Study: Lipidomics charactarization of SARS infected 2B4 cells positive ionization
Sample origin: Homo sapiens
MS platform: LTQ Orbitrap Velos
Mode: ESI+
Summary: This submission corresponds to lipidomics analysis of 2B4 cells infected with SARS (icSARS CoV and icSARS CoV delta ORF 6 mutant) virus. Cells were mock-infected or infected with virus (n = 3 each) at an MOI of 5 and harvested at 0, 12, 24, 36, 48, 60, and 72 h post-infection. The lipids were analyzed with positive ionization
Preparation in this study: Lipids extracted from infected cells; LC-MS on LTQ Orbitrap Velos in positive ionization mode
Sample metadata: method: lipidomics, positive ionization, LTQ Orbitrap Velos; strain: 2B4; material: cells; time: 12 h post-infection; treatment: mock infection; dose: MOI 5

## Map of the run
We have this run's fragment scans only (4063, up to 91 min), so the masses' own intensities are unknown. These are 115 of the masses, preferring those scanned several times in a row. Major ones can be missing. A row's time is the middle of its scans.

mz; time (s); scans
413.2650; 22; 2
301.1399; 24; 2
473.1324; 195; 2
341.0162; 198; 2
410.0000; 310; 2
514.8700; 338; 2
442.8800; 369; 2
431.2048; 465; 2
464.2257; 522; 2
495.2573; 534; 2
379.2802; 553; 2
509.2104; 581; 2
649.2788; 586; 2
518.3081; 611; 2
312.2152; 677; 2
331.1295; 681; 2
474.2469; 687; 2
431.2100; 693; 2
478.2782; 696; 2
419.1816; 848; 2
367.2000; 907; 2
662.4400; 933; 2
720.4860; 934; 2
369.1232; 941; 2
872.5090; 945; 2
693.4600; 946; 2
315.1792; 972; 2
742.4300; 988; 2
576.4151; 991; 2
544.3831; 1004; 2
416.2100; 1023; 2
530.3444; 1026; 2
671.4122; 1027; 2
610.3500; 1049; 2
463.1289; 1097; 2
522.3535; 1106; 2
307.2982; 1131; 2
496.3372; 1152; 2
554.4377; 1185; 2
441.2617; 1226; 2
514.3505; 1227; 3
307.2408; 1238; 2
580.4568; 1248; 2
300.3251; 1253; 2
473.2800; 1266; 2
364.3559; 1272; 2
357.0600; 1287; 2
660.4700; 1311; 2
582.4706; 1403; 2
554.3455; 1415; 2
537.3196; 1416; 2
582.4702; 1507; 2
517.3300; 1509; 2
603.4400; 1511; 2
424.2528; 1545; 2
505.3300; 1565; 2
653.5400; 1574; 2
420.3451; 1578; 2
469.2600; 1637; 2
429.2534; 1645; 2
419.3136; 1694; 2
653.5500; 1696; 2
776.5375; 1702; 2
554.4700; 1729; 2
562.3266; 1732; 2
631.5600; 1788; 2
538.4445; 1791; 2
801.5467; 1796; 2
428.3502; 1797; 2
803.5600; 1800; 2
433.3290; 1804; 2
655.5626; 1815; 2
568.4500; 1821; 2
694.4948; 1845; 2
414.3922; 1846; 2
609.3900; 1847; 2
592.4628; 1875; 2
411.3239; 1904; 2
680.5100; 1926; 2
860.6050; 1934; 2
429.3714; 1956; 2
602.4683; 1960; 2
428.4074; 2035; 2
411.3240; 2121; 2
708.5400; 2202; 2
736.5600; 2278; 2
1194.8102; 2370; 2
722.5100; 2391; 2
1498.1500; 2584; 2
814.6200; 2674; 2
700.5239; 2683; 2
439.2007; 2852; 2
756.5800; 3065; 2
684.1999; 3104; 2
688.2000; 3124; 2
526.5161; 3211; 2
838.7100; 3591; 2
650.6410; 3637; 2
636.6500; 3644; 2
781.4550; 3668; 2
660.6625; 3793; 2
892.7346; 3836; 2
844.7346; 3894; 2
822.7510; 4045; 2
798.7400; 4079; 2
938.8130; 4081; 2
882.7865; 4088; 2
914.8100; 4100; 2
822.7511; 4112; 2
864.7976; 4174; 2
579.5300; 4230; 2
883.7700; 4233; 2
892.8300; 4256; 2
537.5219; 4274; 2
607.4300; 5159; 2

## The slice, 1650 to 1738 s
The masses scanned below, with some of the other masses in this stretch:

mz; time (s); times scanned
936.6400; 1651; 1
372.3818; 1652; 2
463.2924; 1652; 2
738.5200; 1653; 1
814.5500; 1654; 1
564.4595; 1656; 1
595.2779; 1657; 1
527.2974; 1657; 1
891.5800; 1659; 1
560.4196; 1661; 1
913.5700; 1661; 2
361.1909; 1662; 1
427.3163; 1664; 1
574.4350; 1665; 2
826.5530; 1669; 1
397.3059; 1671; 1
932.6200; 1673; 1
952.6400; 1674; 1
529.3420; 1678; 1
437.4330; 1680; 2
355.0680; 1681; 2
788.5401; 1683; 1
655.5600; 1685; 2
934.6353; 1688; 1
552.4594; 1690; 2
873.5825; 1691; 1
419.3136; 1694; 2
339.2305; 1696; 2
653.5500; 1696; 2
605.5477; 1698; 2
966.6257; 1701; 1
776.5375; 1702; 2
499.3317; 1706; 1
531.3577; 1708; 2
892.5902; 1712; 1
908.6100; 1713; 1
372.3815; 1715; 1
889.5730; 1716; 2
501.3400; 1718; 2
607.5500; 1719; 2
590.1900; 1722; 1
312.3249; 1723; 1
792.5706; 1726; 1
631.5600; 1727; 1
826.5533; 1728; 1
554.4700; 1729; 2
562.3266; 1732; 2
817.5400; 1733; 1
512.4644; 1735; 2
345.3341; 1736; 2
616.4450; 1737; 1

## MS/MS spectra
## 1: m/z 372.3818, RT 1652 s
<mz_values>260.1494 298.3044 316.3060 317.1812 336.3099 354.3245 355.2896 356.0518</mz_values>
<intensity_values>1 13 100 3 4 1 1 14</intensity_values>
Ion formula probably C23H50NO2+. This scan alone may not settle the call. Much of the strong signal is not assigned to this ion.

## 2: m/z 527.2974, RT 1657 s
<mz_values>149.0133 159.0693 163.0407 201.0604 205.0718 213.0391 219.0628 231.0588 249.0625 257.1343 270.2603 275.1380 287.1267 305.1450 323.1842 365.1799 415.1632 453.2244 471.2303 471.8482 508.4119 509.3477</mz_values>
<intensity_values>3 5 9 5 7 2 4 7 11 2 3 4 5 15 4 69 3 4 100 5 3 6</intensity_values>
Ion formula probably C31H43O7+. This scan alone may not settle the call. Much of the strong signal is not assigned to this ion.

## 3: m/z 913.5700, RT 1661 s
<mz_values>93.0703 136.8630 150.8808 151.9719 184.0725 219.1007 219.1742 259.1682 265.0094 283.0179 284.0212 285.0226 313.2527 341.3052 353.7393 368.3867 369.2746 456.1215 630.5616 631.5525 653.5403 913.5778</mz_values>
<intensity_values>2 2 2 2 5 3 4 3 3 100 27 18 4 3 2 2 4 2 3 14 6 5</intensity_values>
Likely formula C47H87O13P ([M+Na]+, ion C47H87NaO13P+). Class: Glycerophospholipids.
Annotated peaks:
  m/z 219.1742 C15H23O+
  m/z 283.0179 C6H13NaO9P+
  m/z 913.5778 precursor

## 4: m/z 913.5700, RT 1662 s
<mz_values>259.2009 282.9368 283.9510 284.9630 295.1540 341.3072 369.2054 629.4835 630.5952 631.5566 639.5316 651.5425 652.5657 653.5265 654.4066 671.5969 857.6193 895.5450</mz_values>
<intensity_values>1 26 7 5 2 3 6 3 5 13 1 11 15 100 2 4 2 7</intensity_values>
Likely formula C47H87O13P ([M+Na]+, ion C47H87NaO13P+). This scan alone may not settle the call.
Annotated peaks:
  m/z 369.2054 C23H29O4+
  m/z 651.5425 C38H77NaO4P+

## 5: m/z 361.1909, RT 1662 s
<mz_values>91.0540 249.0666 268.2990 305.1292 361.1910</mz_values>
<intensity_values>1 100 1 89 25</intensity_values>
Ion formula probably C21H30O3P+. Class: Benzene and substituted derivatives.
Annotated peaks:
  m/z 249.0666 C13H14O3P+
  m/z 305.1292 C17H22O3P+ loss of C4H8
  m/z 361.1910 precursor
Ranked candidates for C21H29O3P [M+H]+:
  CC(C)(C)c1ccc(OP(C)(=O)Oc2ccc(C(C)(C)C)cc2)cc1, p=0.19
  CC(C)(C)c1ccccc1OP(C)(=O)Oc1ccccc1C(C)(C)C (in silico), p=0.03
  none of these, p=0.78

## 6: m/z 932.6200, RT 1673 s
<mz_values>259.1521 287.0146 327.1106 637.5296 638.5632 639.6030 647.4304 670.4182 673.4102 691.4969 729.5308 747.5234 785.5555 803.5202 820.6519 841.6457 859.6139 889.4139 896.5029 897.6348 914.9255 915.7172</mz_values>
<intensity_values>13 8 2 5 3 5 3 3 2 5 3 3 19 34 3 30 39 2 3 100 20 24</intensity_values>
Ion formula probably C49H91NO13P+. This scan alone may not settle the call. Much of the strong signal is not assigned to this ion.

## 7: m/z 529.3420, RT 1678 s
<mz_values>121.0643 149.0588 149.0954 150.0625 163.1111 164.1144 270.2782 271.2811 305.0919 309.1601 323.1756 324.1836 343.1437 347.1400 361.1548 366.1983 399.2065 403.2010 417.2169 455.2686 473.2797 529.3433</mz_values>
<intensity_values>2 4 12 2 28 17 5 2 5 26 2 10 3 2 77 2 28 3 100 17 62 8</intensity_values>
Ion formula probably C32H50O4P+.
Annotated peaks:
  m/z 149.0954 C10H13O+
  m/z 163.1111 C11H15O+
  m/z 305.0919 C16H18O4P+
  m/z 309.1601 C17H26O3P+
  m/z 324.1836 C18H29O3P+•
  m/z 361.1548 C20H26O4P+
  m/z 399.2065 C24H32O3P+
  m/z 417.2169 C24H34O4P+
  m/z 455.2686 C28H40O3P+ loss of C4H10O
  m/z 473.2797 C28H42O4P+ loss of C4H8
  m/z 529.3433 precursor

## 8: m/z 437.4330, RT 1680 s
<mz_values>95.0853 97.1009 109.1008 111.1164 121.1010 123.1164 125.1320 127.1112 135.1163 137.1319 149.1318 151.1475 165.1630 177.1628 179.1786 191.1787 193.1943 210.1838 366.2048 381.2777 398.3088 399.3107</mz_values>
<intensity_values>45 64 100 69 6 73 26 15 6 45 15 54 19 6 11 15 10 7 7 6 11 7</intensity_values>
Likely formula C29H56O2 ([M+H]+, ion C29H57O2+).
Annotated peaks:
  m/z 95.0853 C7H11+
  m/z 97.1009 C7H13+
  m/z 109.1008 C8H13+
  m/z 111.1164 C8H15+
  m/z 121.1010 C9H13+
  m/z 123.1164 C9H15+
  m/z 125.1320 C9H17+
  m/z 127.1112 C8H15O+
  m/z 135.1163 C10H15+
  m/z 137.1319 C10H17+
  m/z 149.1318 C11H17+
  m/z 151.1475 C11H19+
  m/z 165.1630 C12H21+
  m/z 177.1628 C13H21+
  m/z 179.1786 C13H23+
  m/z 191.1787 C14H23+
  m/z 193.1943 C14H25+

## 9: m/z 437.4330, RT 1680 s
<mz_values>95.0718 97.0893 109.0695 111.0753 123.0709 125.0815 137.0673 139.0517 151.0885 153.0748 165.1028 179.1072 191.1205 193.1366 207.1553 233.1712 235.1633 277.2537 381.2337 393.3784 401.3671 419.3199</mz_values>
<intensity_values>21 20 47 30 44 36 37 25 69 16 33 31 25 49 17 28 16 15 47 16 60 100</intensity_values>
The ion is C29H57O2+. This scan alone may not settle the call. Much of the strong signal is not assigned to this ion.

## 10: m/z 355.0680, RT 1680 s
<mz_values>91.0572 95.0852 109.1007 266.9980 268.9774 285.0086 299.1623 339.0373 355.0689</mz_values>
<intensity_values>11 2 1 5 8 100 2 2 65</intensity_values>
Likely siloxane background ion.

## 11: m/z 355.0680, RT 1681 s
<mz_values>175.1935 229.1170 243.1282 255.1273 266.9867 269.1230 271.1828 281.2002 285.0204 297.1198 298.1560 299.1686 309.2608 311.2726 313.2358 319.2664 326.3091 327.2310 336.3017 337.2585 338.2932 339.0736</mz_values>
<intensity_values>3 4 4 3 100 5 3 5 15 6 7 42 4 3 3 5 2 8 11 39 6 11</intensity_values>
Likely siloxane background ion. This scan alone may not settle the call.

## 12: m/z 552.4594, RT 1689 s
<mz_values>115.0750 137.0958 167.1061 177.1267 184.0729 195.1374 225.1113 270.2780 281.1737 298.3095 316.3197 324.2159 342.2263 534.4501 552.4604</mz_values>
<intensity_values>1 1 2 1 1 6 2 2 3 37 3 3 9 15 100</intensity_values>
Ion formula probably C33H62NO5+. This scan alone may not settle the call.
Annotated peaks:
  m/z 167.1061 C10H15O2+
  m/z 195.1374 C12H19O2+
  m/z 225.1113 C12H17O4+
  m/z 270.2780 C17H36NO+
  m/z 281.1737 C16H25O4+
  m/z 298.3095 C19H40NO+
  m/z 316.3197 C19H42NO2+
  m/z 324.2159 C18H30NO4+
  m/z 342.2263 C18H32NO5+
  m/z 534.4501 C33H60NO4+ loss of H2O
  m/z 552.4604 precursor

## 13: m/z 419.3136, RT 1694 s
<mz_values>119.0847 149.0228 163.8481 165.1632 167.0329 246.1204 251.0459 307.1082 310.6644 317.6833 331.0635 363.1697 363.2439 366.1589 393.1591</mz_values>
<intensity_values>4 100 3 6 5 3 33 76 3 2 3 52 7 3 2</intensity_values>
Likely formula C26H42O4 ([M+H]+, ion C26H43O4+). Much of the strong signal is not assigned to this ion.

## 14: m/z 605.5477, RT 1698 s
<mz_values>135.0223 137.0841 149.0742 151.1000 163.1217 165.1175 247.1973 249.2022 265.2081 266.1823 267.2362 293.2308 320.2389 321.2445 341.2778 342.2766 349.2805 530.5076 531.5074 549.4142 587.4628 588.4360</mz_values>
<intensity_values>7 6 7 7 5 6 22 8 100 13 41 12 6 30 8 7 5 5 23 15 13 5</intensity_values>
The ion is C39H73O4+. This scan alone may not settle the call.

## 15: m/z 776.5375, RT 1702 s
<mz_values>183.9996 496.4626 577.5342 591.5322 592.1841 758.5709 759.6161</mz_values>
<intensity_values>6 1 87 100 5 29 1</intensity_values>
[M+H]+ of PS 35:1, C41H78NO10P (rule-based lipid annotation).
Annotated peaks:
  m/z 183.9996 C3H7NO6P+
  m/z 591.5322 C38H71O4+

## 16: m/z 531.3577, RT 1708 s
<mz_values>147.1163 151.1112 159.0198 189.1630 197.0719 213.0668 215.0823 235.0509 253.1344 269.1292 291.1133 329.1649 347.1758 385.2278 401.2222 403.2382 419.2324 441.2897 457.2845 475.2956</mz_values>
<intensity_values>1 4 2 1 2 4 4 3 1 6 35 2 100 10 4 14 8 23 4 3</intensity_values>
Likely formula C32H51O4P ([M+H]+, ion C32H52O4P+). Class: Benzene and substituted derivatives.
Annotated peaks:
  m/z 269.1292 C14H22O3P+
  m/z 291.1133 C16H20O3P+
  m/z 347.1758 C20H28O3P+
  m/z 403.2382 C24H36O3P+
  m/z 419.2324 C24H36O4P+
Ranked candidates for C32H51O4P [M+H]+:
  CC(C)(C)c1ccc(OP(OCCCCO)Oc2ccc(C(C)(C)C)cc2C(C)(C)C)c(C(C)(C)C)c1 (in silico), p=0.15
  none of these, p=0.85

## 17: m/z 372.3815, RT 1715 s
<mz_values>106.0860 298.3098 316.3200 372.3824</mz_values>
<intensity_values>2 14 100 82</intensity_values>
The ion is C23H50NO2+.
Annotated peaks:
  m/z 298.3098 C19H40NO+ loss of C4H10O
  m/z 316.3200 C19H42NO2+ loss of C4H8
  m/z 372.3824 precursor

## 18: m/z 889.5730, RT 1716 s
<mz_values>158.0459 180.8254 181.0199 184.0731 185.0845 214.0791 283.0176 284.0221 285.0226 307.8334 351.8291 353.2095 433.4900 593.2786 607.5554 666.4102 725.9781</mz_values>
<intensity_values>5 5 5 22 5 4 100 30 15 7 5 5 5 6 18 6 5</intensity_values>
Ion formula probably C47H86O13P+. This scan alone may not settle the call.

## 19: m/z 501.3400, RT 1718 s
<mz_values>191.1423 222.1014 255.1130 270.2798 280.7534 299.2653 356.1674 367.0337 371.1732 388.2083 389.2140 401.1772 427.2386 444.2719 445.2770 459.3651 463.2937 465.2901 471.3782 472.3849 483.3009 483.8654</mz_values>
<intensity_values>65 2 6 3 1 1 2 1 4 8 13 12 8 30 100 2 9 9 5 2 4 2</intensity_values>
Neutral losses: C4H8 to 445.2770. Candidate ion formulas, none certain: C27H49O8+, score 0.22.

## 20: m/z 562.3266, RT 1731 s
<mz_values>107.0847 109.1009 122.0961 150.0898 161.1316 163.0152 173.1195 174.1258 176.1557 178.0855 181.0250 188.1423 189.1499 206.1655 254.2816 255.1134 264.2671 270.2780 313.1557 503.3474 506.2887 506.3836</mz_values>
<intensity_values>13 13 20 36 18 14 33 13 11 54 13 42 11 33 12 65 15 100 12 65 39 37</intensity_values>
Fragments with one fitting formula: 161.1316 C12H17+, 122.0961 C8H12N+, 109.1009 C8H13+, 107.0847 C8H11+.

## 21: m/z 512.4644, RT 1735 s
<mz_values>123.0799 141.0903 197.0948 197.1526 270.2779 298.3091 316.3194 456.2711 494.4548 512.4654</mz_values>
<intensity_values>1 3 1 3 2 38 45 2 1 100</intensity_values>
Ion formula probably C31H62NO4+.
Annotated peaks:
  m/z 141.0903 C8H13O2+
  m/z 197.1526 C12H21O2+
  m/z 270.2779 C17H36NO+
  m/z 298.3091 C19H40NO+
  m/z 316.3194 C19H42NO2+
  m/z 512.4654 precursor

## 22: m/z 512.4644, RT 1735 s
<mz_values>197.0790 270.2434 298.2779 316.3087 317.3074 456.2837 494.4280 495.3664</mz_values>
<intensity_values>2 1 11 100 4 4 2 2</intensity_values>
Ion formula probably C31H62NO4+. This scan alone may not settle the call. Much of the strong signal is not assigned to this ion.

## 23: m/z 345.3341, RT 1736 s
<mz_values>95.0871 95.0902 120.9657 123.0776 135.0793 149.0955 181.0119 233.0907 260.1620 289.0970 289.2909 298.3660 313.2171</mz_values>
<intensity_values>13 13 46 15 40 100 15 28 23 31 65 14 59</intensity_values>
Ion formula probably C21H45O3+. This scan alone may not settle the call.

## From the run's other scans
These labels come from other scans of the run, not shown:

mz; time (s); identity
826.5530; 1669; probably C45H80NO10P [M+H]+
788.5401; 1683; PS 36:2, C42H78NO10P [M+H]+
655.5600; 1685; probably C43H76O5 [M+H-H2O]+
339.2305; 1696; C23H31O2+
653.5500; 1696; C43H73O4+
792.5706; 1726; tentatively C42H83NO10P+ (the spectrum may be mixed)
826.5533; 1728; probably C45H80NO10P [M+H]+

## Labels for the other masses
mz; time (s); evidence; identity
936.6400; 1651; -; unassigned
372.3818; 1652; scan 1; tentatively C23H50NO2+ (the spectrum may be mixed)
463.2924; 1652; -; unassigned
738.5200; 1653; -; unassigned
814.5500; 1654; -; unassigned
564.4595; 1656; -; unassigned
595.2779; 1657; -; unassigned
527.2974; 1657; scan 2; tentatively C31H43O7+ (the spectrum may be mixed)
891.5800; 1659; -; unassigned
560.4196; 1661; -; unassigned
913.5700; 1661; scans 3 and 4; probably C47H87O13P [M+Na]+
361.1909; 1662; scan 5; tentatively C21H30O3P+
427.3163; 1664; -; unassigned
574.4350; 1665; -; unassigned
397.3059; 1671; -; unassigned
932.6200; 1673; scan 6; tentatively C49H91NO13P+ (the spectrum may be mixed)
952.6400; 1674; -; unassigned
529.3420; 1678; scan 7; tentatively C32H50O4P+
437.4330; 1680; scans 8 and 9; probably C29H56O2 [M+H]+
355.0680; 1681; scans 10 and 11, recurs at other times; probably a siloxane background ion (perhaps background, or a peak's tail)
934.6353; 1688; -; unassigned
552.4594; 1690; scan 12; tentatively C33H62NO5+
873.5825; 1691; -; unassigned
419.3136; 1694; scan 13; probably C26H42O4 [M+H]+ (the spectrum may be mixed)
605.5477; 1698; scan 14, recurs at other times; probably C39H73O4+ (perhaps background, or a peak's tail)
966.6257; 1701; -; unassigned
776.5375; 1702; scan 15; PS 35:1, C41H78NO10P [M+H]+
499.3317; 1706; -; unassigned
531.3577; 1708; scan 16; probably C32H51O4P [M+H]+
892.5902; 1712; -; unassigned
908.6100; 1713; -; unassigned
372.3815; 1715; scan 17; C23H50NO2+
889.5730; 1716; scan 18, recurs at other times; tentatively C47H86O13P+ (perhaps background, or a peak's tail)
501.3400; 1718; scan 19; unassigned
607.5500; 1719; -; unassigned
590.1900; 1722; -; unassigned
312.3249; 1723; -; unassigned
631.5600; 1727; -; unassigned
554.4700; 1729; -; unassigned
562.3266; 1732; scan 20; unassigned
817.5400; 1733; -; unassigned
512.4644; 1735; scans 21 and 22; tentatively C31H62NO4+
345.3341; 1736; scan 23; tentatively C21H45O3+
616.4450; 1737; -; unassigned